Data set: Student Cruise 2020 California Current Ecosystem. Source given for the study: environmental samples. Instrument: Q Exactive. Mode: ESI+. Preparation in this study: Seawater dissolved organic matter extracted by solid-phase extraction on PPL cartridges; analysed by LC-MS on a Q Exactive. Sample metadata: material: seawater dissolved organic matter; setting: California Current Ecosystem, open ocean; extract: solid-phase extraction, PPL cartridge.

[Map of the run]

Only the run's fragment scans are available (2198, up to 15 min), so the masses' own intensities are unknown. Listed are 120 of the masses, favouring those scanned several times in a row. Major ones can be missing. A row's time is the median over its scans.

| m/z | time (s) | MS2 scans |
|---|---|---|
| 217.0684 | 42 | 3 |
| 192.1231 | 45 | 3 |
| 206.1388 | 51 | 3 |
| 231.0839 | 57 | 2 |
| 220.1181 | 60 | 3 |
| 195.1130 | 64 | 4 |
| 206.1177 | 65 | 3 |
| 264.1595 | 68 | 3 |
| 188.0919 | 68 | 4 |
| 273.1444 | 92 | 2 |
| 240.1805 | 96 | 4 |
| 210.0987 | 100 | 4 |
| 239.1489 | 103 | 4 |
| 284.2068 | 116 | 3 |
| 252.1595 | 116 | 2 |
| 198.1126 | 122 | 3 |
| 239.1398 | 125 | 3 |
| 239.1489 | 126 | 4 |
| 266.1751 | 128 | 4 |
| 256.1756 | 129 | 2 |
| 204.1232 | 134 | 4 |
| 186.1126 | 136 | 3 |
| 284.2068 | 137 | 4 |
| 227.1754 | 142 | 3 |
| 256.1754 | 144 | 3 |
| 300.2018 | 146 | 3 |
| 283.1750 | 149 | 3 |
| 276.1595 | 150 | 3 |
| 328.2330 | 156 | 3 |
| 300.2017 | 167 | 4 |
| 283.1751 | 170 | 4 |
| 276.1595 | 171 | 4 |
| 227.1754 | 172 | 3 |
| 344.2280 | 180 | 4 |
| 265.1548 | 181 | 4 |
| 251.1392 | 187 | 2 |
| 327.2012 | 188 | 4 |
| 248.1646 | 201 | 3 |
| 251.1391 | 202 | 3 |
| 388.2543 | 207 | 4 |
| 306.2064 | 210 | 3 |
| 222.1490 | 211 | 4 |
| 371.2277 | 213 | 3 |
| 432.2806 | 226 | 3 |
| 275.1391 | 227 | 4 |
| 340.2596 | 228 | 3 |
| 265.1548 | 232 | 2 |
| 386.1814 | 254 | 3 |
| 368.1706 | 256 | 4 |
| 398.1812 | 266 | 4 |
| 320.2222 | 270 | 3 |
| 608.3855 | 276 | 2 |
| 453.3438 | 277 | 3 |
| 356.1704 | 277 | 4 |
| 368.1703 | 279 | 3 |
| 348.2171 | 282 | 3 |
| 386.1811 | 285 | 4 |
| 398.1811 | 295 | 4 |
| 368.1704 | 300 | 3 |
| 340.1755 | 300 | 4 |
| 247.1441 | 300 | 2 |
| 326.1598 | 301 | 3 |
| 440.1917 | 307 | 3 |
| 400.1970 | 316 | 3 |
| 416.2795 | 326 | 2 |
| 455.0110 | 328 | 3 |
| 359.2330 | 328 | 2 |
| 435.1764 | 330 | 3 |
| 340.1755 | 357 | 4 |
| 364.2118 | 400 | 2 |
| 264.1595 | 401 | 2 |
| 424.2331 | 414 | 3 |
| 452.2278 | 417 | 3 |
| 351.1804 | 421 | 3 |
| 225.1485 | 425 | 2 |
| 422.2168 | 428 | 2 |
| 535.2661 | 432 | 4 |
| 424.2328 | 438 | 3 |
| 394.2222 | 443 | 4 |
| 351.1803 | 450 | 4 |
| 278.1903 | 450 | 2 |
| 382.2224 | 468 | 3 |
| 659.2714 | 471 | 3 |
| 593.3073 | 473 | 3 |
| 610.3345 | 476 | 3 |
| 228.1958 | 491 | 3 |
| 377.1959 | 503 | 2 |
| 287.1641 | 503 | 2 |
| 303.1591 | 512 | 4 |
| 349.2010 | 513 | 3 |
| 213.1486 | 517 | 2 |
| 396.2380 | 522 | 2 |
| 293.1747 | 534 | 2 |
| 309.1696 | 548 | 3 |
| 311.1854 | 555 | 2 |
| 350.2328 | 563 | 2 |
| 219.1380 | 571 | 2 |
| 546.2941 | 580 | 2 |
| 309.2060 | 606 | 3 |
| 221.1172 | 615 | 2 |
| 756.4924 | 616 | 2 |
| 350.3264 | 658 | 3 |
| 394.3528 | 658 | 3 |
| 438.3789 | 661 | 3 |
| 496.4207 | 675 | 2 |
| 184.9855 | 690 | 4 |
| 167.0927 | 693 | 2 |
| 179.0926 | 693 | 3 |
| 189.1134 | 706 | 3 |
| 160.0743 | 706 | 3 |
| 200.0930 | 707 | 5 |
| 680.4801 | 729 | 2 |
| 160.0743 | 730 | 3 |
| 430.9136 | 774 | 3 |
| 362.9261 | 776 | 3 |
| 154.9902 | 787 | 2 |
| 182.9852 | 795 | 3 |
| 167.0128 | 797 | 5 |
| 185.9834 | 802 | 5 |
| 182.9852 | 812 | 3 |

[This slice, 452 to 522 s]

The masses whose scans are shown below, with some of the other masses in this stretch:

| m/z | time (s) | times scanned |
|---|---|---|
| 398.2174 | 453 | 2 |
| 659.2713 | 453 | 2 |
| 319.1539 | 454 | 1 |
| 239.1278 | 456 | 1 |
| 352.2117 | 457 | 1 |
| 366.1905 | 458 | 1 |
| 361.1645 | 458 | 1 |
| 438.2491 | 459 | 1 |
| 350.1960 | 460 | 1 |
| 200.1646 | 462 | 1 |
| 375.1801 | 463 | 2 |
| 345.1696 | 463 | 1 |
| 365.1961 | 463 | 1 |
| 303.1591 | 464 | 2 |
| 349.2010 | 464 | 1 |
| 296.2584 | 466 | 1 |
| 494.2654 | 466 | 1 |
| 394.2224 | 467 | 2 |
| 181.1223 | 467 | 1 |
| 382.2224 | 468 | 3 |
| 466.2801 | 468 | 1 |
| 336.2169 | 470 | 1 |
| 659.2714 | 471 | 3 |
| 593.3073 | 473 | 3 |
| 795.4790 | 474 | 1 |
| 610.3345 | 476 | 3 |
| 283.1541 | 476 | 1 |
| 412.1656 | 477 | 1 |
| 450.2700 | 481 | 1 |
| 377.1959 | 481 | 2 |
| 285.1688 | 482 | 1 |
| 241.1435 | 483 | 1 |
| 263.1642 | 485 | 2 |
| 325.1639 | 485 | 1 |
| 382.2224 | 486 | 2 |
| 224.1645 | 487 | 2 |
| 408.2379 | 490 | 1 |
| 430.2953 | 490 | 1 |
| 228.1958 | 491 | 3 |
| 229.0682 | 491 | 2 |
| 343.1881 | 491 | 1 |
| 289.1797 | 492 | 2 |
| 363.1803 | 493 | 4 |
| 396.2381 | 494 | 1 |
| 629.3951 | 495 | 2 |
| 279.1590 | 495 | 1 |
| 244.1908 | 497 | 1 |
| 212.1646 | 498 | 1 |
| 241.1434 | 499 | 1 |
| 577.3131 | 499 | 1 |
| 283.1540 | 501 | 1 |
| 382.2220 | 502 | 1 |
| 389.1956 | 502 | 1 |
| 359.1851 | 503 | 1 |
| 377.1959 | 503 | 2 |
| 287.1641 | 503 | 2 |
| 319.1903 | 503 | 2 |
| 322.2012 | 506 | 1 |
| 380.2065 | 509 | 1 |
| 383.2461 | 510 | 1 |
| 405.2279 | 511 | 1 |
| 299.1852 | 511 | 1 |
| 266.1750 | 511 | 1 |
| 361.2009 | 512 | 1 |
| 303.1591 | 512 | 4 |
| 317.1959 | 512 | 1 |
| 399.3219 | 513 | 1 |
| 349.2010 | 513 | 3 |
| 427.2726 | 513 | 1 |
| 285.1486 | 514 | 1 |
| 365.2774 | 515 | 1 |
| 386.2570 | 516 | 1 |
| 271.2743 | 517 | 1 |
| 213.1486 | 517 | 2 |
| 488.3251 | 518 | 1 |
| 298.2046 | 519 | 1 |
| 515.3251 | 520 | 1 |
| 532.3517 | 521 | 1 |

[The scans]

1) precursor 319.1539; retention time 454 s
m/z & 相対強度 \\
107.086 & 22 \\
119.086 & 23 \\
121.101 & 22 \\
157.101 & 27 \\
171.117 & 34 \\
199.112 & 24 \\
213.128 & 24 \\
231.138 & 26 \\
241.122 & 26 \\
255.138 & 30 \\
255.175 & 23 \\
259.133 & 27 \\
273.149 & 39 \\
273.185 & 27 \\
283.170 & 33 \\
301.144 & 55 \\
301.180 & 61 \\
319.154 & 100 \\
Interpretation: Precursor loses H2O to 301.144, CH2O2 to 273.149, CH2O2 + H2O to 255.138, C6H10O5 to 157.101. Assigned product ions: 301.144 C18H21O4+, 273.149 C17H21O3+, 171.117 C13H15+. The ion is C18H23O5+.

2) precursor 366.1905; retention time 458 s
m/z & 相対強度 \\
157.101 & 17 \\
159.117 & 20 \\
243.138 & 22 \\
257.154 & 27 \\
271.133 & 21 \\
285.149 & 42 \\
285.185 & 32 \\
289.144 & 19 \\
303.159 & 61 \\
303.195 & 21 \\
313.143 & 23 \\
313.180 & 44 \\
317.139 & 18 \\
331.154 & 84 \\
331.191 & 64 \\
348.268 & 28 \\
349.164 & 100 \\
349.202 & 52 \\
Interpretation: Precursor loses NH3 to 349.164, H2O + NH3 to 331.154. Peaks explained: 313.143 C19H21O4+, 303.159 C18H23O4+, 285.149 C18H21O3+, 271.133 C17H19O3+, 257.154 C17H21O2+, 243.138 C16H19O2+. Ion C19H28NO6+, likely [M+NH4]+ of C19H24O6; structure open.

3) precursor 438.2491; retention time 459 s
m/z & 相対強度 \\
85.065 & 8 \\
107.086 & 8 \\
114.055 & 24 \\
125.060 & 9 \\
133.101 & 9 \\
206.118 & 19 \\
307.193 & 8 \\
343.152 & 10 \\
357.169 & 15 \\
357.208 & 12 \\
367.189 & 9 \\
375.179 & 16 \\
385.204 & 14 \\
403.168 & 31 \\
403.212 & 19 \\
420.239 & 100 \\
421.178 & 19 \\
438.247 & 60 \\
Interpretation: By mass alone: 125.060 C7H9O2+, 114.055 C5H8NO2+, 107.086 C8H11+, 85.065 C5H9O+.

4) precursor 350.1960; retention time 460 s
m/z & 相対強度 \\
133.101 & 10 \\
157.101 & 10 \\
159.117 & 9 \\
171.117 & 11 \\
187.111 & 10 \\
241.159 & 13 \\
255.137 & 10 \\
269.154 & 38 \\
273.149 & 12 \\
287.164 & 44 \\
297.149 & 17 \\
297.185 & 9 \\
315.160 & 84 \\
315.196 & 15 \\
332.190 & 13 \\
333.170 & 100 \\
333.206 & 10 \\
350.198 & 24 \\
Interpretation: Precursor loses NH3 to 333.170, H2O + NH3 to 315.160. Fragments: 315.160 C19H23O4+, 287.164 C18H23O3+, 269.154 C18H21O2+. Ion C19H28NO5+, likely [M+NH4]+ of C19H24O5; structure open.

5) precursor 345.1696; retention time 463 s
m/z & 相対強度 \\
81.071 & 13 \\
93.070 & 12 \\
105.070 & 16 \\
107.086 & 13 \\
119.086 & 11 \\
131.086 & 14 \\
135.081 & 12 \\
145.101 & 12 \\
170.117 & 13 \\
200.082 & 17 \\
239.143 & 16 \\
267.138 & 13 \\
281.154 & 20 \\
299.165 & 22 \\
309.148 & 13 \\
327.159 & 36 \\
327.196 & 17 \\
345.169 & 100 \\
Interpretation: Precursor loses H2O to 327.159, CH2O2 to 299.165, CH2O2 + H2O to 281.154. Peaks explained: 299.165 C19H23O3+, 281.154 C19H21O2+, 239.143 C17H19O+, 131.086 C10H11+, 105.070 C8H9+, 81.071 C6H9+. The ion is C20H25O5+.

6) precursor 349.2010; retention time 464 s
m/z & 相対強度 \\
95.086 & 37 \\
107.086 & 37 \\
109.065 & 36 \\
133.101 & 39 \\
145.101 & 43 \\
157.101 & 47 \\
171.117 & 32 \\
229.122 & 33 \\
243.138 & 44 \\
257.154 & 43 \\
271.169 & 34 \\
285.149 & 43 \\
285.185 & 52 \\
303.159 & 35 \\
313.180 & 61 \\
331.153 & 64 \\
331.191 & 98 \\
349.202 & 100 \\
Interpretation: Precursor loses H2O to 331.191, 2 H2O to 313.180, C2H6O to 303.159, CH2O2 + H2O to 285.185. Assigned product ions: 331.191 C20H27O4+, 313.180 C20H25O3+, 285.185 C19H25O2+, 285.149 C18H21O3+, 243.138 C16H19O2+, 157.101 C12H13+. Ion C20H29O5+, likely [M+H]+ of C20H28O5; structure open.

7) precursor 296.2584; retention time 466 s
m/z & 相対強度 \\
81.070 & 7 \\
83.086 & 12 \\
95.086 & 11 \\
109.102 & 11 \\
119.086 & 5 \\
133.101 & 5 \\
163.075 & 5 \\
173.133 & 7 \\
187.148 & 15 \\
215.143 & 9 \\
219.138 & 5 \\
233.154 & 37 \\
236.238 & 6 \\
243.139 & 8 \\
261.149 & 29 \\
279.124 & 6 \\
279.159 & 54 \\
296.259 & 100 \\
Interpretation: Precursor loses C2H4O2 to 236.238. By mass alone: 109.102 C8H13+, 95.086 C7H11+, 83.086 C6H11+, 81.070 C6H9+.

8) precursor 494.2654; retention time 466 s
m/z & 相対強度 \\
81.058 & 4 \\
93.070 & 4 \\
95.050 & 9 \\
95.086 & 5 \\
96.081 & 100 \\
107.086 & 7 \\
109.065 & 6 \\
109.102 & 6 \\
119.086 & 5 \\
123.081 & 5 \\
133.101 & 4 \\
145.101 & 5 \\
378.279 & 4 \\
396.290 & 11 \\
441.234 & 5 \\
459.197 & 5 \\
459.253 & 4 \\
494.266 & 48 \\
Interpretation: Formula candidates: C28H36N3O5+, score 0.53. The first would be C28H35N3O5 as [M+H]+. Assuming C28H36N3O5+: assigned product ions: 109.065 C7H9O+, 107.086 C8H11+, 96.081 C6H10N+, 95.050 C6H7O+.

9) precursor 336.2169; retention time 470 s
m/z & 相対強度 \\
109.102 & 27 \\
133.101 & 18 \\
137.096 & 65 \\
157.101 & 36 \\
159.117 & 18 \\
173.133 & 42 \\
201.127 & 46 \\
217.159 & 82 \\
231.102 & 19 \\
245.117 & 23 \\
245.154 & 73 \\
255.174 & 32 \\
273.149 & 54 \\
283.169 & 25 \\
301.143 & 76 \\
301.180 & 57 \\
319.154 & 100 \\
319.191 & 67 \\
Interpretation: Precursor loses NH3 to 319.191, H2O + NH3 to 301.180, C3H9NO2 to 245.154. Peaks explained: 319.191 C19H27O4+, 245.154 C16H21O2+, 217.159 C15H21O+. Ion C19H30NO4+, likely [M+NH4]+ of C19H26O4; structure open.

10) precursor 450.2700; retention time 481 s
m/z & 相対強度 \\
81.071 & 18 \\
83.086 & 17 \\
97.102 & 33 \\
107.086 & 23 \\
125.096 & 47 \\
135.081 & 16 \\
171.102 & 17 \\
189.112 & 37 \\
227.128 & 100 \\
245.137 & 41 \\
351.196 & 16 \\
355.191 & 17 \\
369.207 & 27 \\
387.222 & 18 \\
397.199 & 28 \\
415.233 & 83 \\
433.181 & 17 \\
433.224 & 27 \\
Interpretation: Fragment formulas: 227.128 C12H19O4+, 125.096 C8H13O+. Best ion formula, uncertain: C21H40NO9+.

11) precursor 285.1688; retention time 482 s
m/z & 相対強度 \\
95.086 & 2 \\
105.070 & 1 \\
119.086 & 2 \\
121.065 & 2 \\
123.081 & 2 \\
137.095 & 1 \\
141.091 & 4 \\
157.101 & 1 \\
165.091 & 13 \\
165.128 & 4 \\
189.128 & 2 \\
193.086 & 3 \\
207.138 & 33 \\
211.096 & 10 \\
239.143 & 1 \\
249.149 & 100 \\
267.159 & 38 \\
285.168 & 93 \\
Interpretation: Precursor loses H2O to 267.159, 2 H2O to 249.149. Formula candidates: C15H25O5+, score 0.90. The first would be C15H24O5 as [M+H]+. Assuming C15H25O5+: assigned ions: 267.159 C15H23O4+, 249.149 C15H21O3+, 211.096 C11H15O4+, 207.138 C13H19O2+, 165.128 C11H17O+, 165.091 C10H13O2+. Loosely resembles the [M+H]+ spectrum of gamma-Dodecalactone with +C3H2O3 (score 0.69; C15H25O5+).

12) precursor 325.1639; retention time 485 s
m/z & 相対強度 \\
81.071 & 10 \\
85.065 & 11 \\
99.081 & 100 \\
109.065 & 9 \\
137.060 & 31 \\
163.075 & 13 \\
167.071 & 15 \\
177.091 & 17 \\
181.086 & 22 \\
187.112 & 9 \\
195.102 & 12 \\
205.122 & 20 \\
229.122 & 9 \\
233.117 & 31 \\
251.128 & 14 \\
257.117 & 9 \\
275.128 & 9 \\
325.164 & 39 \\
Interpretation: Assigned product ions: 233.117 C14H17O3+, 205.122 C13H17O2+, 181.086 C10H13O3+, 177.091 C11H13O2+, 137.060 C8H9O2+, 99.081 C6H11O+. Ion C17H25O6+, likely [M+H]+ of C17H24O6; structure open.

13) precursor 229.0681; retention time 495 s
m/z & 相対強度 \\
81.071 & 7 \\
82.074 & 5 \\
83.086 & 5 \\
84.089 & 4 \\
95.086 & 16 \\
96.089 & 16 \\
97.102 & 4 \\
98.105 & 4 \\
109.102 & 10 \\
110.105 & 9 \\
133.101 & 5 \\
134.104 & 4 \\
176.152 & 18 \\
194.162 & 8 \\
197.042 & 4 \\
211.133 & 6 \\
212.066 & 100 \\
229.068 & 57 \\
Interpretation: Fragments: 197.042 C13H9S+, 81.071 C6H9+. Best ion formula, uncertain: C14H13OS+.

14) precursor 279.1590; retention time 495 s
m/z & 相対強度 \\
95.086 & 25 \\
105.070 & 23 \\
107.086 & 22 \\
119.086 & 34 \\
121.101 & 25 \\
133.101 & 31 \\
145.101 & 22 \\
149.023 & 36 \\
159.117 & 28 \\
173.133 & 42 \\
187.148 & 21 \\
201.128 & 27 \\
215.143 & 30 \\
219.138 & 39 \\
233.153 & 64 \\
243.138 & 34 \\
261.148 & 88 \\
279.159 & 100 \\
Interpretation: Precursor loses 2 H2O to 243.138, CH2O2 to 233.153, C2H4O2 to 219.138, CH2O2 + H2O to 215.143. Assigned ions: 233.153 C15H21O2+, 173.133 C13H17+. Ion C16H23O4+, likely [M+H]+ of C16H22O4; structure open.

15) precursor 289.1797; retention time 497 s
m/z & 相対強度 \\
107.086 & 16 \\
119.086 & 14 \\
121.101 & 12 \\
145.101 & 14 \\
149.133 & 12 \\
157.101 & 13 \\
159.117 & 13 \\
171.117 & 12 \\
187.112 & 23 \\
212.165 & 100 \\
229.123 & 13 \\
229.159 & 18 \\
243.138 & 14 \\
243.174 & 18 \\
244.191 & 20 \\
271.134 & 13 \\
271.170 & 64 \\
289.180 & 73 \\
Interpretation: Precursor loses H2O to 271.170, CH2O2 to 243.174, C2H6O to 243.138, C2H4O2 to 229.159. Peaks explained: 271.170 C18H23O2+, 243.174 C17H23O+, 243.138 C16H19O2+, 229.159 C16H21O+, 187.112 C13H15O+, 107.086 C8H11+. The ion is C18H25O3+.

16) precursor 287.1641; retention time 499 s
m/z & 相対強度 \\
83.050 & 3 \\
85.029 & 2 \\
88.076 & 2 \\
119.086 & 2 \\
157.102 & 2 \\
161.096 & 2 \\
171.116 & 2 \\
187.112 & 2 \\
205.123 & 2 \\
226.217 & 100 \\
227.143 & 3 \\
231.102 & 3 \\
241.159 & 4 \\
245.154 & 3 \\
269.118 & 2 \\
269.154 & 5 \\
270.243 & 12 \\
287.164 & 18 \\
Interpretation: Peaks explained: 269.154 C18H21O2+, 241.159 C17H21O+. The ion is C18H23O3+. Some main peaks are unassigned, so the spectrum may be mixed.

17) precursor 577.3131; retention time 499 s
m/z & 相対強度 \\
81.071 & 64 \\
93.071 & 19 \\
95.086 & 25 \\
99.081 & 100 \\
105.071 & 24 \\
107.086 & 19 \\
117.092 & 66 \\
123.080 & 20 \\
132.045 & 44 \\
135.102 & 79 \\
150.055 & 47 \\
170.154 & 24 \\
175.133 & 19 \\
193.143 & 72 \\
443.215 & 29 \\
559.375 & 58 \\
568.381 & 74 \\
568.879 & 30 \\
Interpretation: By mass alone: 135.102 C6H15O3+, 117.092 C6H13O2+, 99.081 C6H11O+, 95.086 C7H11+, 81.071 C6H9+.

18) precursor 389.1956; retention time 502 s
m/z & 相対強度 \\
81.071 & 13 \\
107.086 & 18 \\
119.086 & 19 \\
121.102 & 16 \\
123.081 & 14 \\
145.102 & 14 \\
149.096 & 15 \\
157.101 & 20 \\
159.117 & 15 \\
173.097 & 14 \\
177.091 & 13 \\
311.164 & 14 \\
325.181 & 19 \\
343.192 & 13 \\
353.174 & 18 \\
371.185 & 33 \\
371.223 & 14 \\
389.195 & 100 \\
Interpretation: Precursor loses H2O to 371.185, CH2O2 to 343.192, CH2O2 + H2O to 325.181. Peaks explained: 325.181 C21H25O3+, 157.101 C12H13+. The ion is C22H29O6+.

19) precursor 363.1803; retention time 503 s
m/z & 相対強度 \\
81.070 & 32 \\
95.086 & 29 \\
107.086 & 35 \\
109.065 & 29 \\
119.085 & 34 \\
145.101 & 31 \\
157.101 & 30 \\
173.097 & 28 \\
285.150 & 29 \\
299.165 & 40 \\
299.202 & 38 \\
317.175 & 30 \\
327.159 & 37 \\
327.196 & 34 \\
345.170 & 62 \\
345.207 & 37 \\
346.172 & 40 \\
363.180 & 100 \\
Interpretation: Precursor loses H2O to 345.170, CH2O2 to 317.175, CH2O2 + H2O to 299.165. Assigned ions: 345.170 C20H25O5+, 299.165 C19H23O3+, 157.101 C12H13+, 119.085 C9H11+, 107.086 C8H11+, 81.070 C6H9+. Ion C20H27O6+, likely [M+H]+ of C20H26O6; structure open.

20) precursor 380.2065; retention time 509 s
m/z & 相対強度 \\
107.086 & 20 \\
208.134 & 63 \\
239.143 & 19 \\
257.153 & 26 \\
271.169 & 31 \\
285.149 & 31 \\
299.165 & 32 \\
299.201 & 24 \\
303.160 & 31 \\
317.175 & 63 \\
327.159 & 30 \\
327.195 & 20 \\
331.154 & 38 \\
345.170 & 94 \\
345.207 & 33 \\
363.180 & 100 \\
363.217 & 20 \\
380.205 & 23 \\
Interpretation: The ion is C20H30NO6+.

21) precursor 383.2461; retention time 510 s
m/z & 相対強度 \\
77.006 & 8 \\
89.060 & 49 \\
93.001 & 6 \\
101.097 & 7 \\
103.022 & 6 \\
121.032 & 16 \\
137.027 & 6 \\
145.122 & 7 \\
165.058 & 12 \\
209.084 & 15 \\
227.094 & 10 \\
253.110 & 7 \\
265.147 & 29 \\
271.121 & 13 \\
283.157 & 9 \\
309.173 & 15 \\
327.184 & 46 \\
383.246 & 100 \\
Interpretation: Precursor loses C4H8 to 327.184. Fragments: 327.184 C14H31O6S+, 265.147 C12H25O4S+, 121.032 C4H9O2S+, 89.060 C4H9O2+. Best ion formula, uncertain: C18H39O6S+.

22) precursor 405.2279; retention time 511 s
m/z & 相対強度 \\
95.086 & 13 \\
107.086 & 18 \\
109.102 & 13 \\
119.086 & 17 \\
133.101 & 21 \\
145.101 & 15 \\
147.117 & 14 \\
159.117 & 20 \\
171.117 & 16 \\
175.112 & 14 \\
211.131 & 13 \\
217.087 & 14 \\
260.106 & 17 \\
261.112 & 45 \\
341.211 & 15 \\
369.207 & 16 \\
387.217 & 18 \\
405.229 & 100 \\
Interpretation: Precursor loses H2O to 387.217. Assigned ions: 261.112 C15H17O4+, 159.117 C12H15+, 107.086 C8H11+. Best ion formula, uncertain: C23H33O6+.

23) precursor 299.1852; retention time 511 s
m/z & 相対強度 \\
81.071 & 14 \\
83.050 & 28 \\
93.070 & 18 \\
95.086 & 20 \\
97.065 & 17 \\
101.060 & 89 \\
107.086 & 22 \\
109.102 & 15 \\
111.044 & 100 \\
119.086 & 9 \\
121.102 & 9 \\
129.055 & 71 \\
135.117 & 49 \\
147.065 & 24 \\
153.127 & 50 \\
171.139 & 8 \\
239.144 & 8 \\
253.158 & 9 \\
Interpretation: Assigned product ions: 153.127 C10H17O+, 129.055 C6H9O3+, 111.044 C6H7O2+, 101.060 C5H9O2+. The ion is C16H27O5+.

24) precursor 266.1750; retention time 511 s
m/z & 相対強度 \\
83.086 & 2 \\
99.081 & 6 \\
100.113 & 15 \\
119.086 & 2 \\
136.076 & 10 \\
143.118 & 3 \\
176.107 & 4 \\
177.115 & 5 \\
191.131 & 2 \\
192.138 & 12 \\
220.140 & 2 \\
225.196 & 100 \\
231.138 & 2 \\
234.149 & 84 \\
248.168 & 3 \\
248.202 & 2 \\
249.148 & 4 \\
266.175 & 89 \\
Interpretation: Precursor loses CH4O to 234.149. Assigned product ions: 234.149 C14H20NO2+, 192.138 C12H18NO+, 100.113 C6H14N+. Best ion formula, uncertain: C15H24NO3+.

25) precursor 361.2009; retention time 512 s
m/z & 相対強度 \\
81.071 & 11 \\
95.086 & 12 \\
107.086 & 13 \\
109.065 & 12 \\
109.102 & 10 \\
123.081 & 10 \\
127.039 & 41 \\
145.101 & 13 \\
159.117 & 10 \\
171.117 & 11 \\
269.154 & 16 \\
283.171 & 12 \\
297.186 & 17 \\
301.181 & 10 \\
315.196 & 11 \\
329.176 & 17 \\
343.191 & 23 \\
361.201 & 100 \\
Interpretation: Assigned product ions: 343.191 C21H27O4+, 329.176 C20H25O4+, 127.039 C6H7O3+. The ion is C21H29O5+.

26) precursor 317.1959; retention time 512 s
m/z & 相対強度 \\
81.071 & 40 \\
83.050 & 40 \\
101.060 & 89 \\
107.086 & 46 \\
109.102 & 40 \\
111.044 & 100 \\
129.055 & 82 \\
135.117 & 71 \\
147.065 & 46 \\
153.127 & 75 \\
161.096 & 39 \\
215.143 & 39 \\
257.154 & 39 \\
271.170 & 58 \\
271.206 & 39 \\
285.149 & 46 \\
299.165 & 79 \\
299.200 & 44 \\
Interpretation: Assigned product ions: 129.055 C6H9O3+, 111.044 C6H7O2+, 101.060 C5H9O2+. Ion C16H29O6+, likely [M+H]+ of C16H28O6; structure open.

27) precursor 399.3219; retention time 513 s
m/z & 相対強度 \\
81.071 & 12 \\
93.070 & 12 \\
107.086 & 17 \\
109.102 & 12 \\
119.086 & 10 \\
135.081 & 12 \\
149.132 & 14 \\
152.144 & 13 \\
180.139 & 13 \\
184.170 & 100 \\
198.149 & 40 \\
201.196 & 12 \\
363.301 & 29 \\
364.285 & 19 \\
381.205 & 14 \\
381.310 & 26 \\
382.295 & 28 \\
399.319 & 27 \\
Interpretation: Ion C22H43N2O4+, likely [M+H]+ of C22H42N2O4; structure open.

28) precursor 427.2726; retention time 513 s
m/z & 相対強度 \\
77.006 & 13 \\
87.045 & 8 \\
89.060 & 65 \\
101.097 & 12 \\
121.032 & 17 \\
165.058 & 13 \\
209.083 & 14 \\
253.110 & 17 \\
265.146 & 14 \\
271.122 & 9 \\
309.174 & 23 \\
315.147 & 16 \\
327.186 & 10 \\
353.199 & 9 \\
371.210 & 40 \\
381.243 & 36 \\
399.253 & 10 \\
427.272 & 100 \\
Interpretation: Precursor loses C4H8 to 371.210. Assigned ions: 371.210 C16H35O7S+, 315.147 C12H27O7S+, 309.174 C14H29O5S+, 165.058 C6H13O3S+, 121.032 C4H9O2S+, 89.060 C4H9O2+. Ion C20H43O7S+, likely [M+H]+ of C20H42O7S; structure open. Class: Organooxygen compounds.
Chance of each structure for C20H42O7S [M+H]+: 11% CCCCOCCOCCOCCS(=O)CCOCCOCCOCCCC (in silico); 89% not listed

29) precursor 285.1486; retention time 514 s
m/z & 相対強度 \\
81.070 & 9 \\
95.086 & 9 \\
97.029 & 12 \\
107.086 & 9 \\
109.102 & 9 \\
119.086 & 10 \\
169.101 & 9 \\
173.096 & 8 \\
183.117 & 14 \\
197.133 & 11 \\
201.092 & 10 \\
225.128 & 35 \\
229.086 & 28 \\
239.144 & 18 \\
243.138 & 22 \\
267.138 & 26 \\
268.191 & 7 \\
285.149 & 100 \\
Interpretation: Peaks explained: 229.086 C14H13O3+, 225.128 C16H17O+. The ion is C18H21O3+.

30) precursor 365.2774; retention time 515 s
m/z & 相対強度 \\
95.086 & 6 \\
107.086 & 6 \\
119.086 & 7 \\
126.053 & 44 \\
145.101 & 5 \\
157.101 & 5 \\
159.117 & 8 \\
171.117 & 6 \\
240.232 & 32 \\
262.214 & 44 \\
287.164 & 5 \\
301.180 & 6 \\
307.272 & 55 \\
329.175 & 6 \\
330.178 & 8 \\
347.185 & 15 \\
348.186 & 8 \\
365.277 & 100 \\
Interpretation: Likely Lauramidopropyl betaine, CCCCCCCCCCCC(=O)NCCC[N+](C)(C)CC(=O)[O-] or a close isomer (C19H38N2O3, [M+Na]+). Class: Carboxylic acids and derivatives. This ion alone may not settle the call.

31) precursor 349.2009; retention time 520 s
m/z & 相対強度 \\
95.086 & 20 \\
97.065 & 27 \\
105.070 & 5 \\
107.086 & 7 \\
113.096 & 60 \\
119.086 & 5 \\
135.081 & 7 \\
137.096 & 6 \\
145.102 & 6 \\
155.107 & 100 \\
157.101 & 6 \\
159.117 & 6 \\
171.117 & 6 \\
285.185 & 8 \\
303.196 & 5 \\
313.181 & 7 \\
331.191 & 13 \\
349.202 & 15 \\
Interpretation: Peaks explained: 155.107 C9H15O2+, 113.096 C7H13O+, 97.065 C6H9O+. The ion is C20H29O5+.

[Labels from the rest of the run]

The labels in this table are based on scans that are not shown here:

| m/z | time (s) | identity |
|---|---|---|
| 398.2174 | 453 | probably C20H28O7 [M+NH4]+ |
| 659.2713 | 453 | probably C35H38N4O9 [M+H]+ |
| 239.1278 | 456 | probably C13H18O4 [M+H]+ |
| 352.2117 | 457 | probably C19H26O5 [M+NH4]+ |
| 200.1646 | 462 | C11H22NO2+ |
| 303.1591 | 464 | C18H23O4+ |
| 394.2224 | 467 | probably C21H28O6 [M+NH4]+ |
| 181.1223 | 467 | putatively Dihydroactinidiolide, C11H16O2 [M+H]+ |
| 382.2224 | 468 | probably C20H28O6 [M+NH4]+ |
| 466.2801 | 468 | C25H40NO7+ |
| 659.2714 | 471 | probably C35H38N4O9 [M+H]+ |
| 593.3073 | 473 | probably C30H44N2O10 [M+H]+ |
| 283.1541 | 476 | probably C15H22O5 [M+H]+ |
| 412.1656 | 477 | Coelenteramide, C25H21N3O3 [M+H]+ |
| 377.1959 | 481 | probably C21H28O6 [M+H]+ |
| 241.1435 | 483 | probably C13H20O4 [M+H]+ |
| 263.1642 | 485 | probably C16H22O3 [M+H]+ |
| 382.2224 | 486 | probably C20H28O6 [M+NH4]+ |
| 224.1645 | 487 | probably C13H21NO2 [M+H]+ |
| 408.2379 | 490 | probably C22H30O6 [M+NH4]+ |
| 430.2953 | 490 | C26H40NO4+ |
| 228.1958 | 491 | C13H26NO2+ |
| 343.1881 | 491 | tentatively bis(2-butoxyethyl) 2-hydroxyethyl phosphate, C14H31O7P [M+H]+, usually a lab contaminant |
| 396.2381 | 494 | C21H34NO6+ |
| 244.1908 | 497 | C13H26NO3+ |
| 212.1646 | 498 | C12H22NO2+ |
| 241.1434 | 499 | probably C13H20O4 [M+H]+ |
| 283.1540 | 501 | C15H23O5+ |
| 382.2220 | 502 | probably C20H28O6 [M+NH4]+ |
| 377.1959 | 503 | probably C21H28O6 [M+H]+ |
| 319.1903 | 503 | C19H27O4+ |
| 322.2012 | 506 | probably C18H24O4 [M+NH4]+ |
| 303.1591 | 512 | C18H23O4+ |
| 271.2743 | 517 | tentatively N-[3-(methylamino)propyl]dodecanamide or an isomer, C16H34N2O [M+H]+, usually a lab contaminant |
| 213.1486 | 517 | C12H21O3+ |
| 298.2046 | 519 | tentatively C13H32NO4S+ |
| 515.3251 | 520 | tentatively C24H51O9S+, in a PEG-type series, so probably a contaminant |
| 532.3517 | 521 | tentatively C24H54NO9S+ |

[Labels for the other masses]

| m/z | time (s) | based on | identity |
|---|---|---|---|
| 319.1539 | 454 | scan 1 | C18H23O5+ |
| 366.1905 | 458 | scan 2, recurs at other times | probably C19H24O6 [M+NH4]+ (perhaps background, or a peak's tail) |
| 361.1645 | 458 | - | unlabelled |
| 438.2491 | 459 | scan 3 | unlabelled |
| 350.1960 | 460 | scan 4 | probably C19H24O5 [M+NH4]+ |
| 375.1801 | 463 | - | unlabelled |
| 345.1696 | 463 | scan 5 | C20H25O5+ |
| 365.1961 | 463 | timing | probably [M+H]+ of the molecule that gives 382.2224 (C20H28O6) |
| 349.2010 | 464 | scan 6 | probably C20H28O5 [M+H]+ |
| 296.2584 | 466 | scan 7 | unlabelled |
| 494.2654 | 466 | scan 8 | unlabelled |
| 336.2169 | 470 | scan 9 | probably C19H26O4 [M+NH4]+ |
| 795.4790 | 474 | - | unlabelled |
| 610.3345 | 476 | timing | probably [M+NH4]+ of the molecule that gives 593.3073 (C30H44N2O10) |
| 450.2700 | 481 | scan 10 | tentatively C21H40NO9+ |
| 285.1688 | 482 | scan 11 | unlabelled |
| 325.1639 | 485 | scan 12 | probably C17H24O6 [M+H]+ |
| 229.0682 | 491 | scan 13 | tentatively C14H13OS+ |
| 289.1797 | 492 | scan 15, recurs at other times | C18H25O3+ (perhaps background, or a peak's tail) |
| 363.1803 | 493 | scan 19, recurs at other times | probably C20H26O6 [M+H]+ (perhaps background, or a peak's tail) |
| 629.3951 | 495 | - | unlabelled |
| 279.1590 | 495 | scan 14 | probably C16H22O4 [M+H]+ |
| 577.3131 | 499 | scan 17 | unlabelled |
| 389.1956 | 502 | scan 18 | C22H29O6+ |
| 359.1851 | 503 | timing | probably [M+H-H2O]+ of the molecule that gives 377.1959 (C21H28O6) |
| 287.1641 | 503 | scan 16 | probably C18H23O3+ (the spectrum may be mixed) |
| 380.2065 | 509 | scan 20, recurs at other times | C20H30NO6+ (perhaps background, or a peak's tail) |
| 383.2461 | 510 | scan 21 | tentatively C18H39O6S+, in a PEG-type series, so probably a contaminant |
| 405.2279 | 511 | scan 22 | tentatively C23H33O6+ |
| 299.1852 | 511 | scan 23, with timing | probably [M+H-H2O]+ of the molecule that gives 317.1959 (C16H28O6) |
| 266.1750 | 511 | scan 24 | tentatively C15H24NO3+ |
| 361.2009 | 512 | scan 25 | C21H29O5+ |
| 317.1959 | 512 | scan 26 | probably C16H28O6 [M+H]+ |
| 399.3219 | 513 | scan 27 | probably C22H42N2O4 [M+H]+ |
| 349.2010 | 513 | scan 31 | C20H29O5+ |
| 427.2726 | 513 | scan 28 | probably C20H42O7S [M+H]+, in a PEG-type series, so probably a contaminant |
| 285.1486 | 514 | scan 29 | C18H21O3+ |
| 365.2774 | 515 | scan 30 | likely Lauramidopropyl betaine or an isomer, C19H38N2O3 [M+Na]+, usually a lab contaminant |
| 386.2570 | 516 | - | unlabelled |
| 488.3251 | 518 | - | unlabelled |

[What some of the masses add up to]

- At 468 s, 2 masses probably come from one molecule, C20H28O6: 382.2224 [M+NH4]+ and 365.1961 [M+H]+.
- At 473 s, 2 masses probably come from one molecule, C30H44N2O10: 593.3073 [M+H]+ and 610.3345 [M+NH4]+.
- At 503 s, 2 masses probably come from one molecule, C21H28O6: 377.1959 [M+H]+ and 359.1851 [M+H-H2O]+.
- At 512 s, 2 masses probably come from one molecule, C16H28O6: 317.1959 [M+H]+ and 299.1852 [M+H-H2O]+.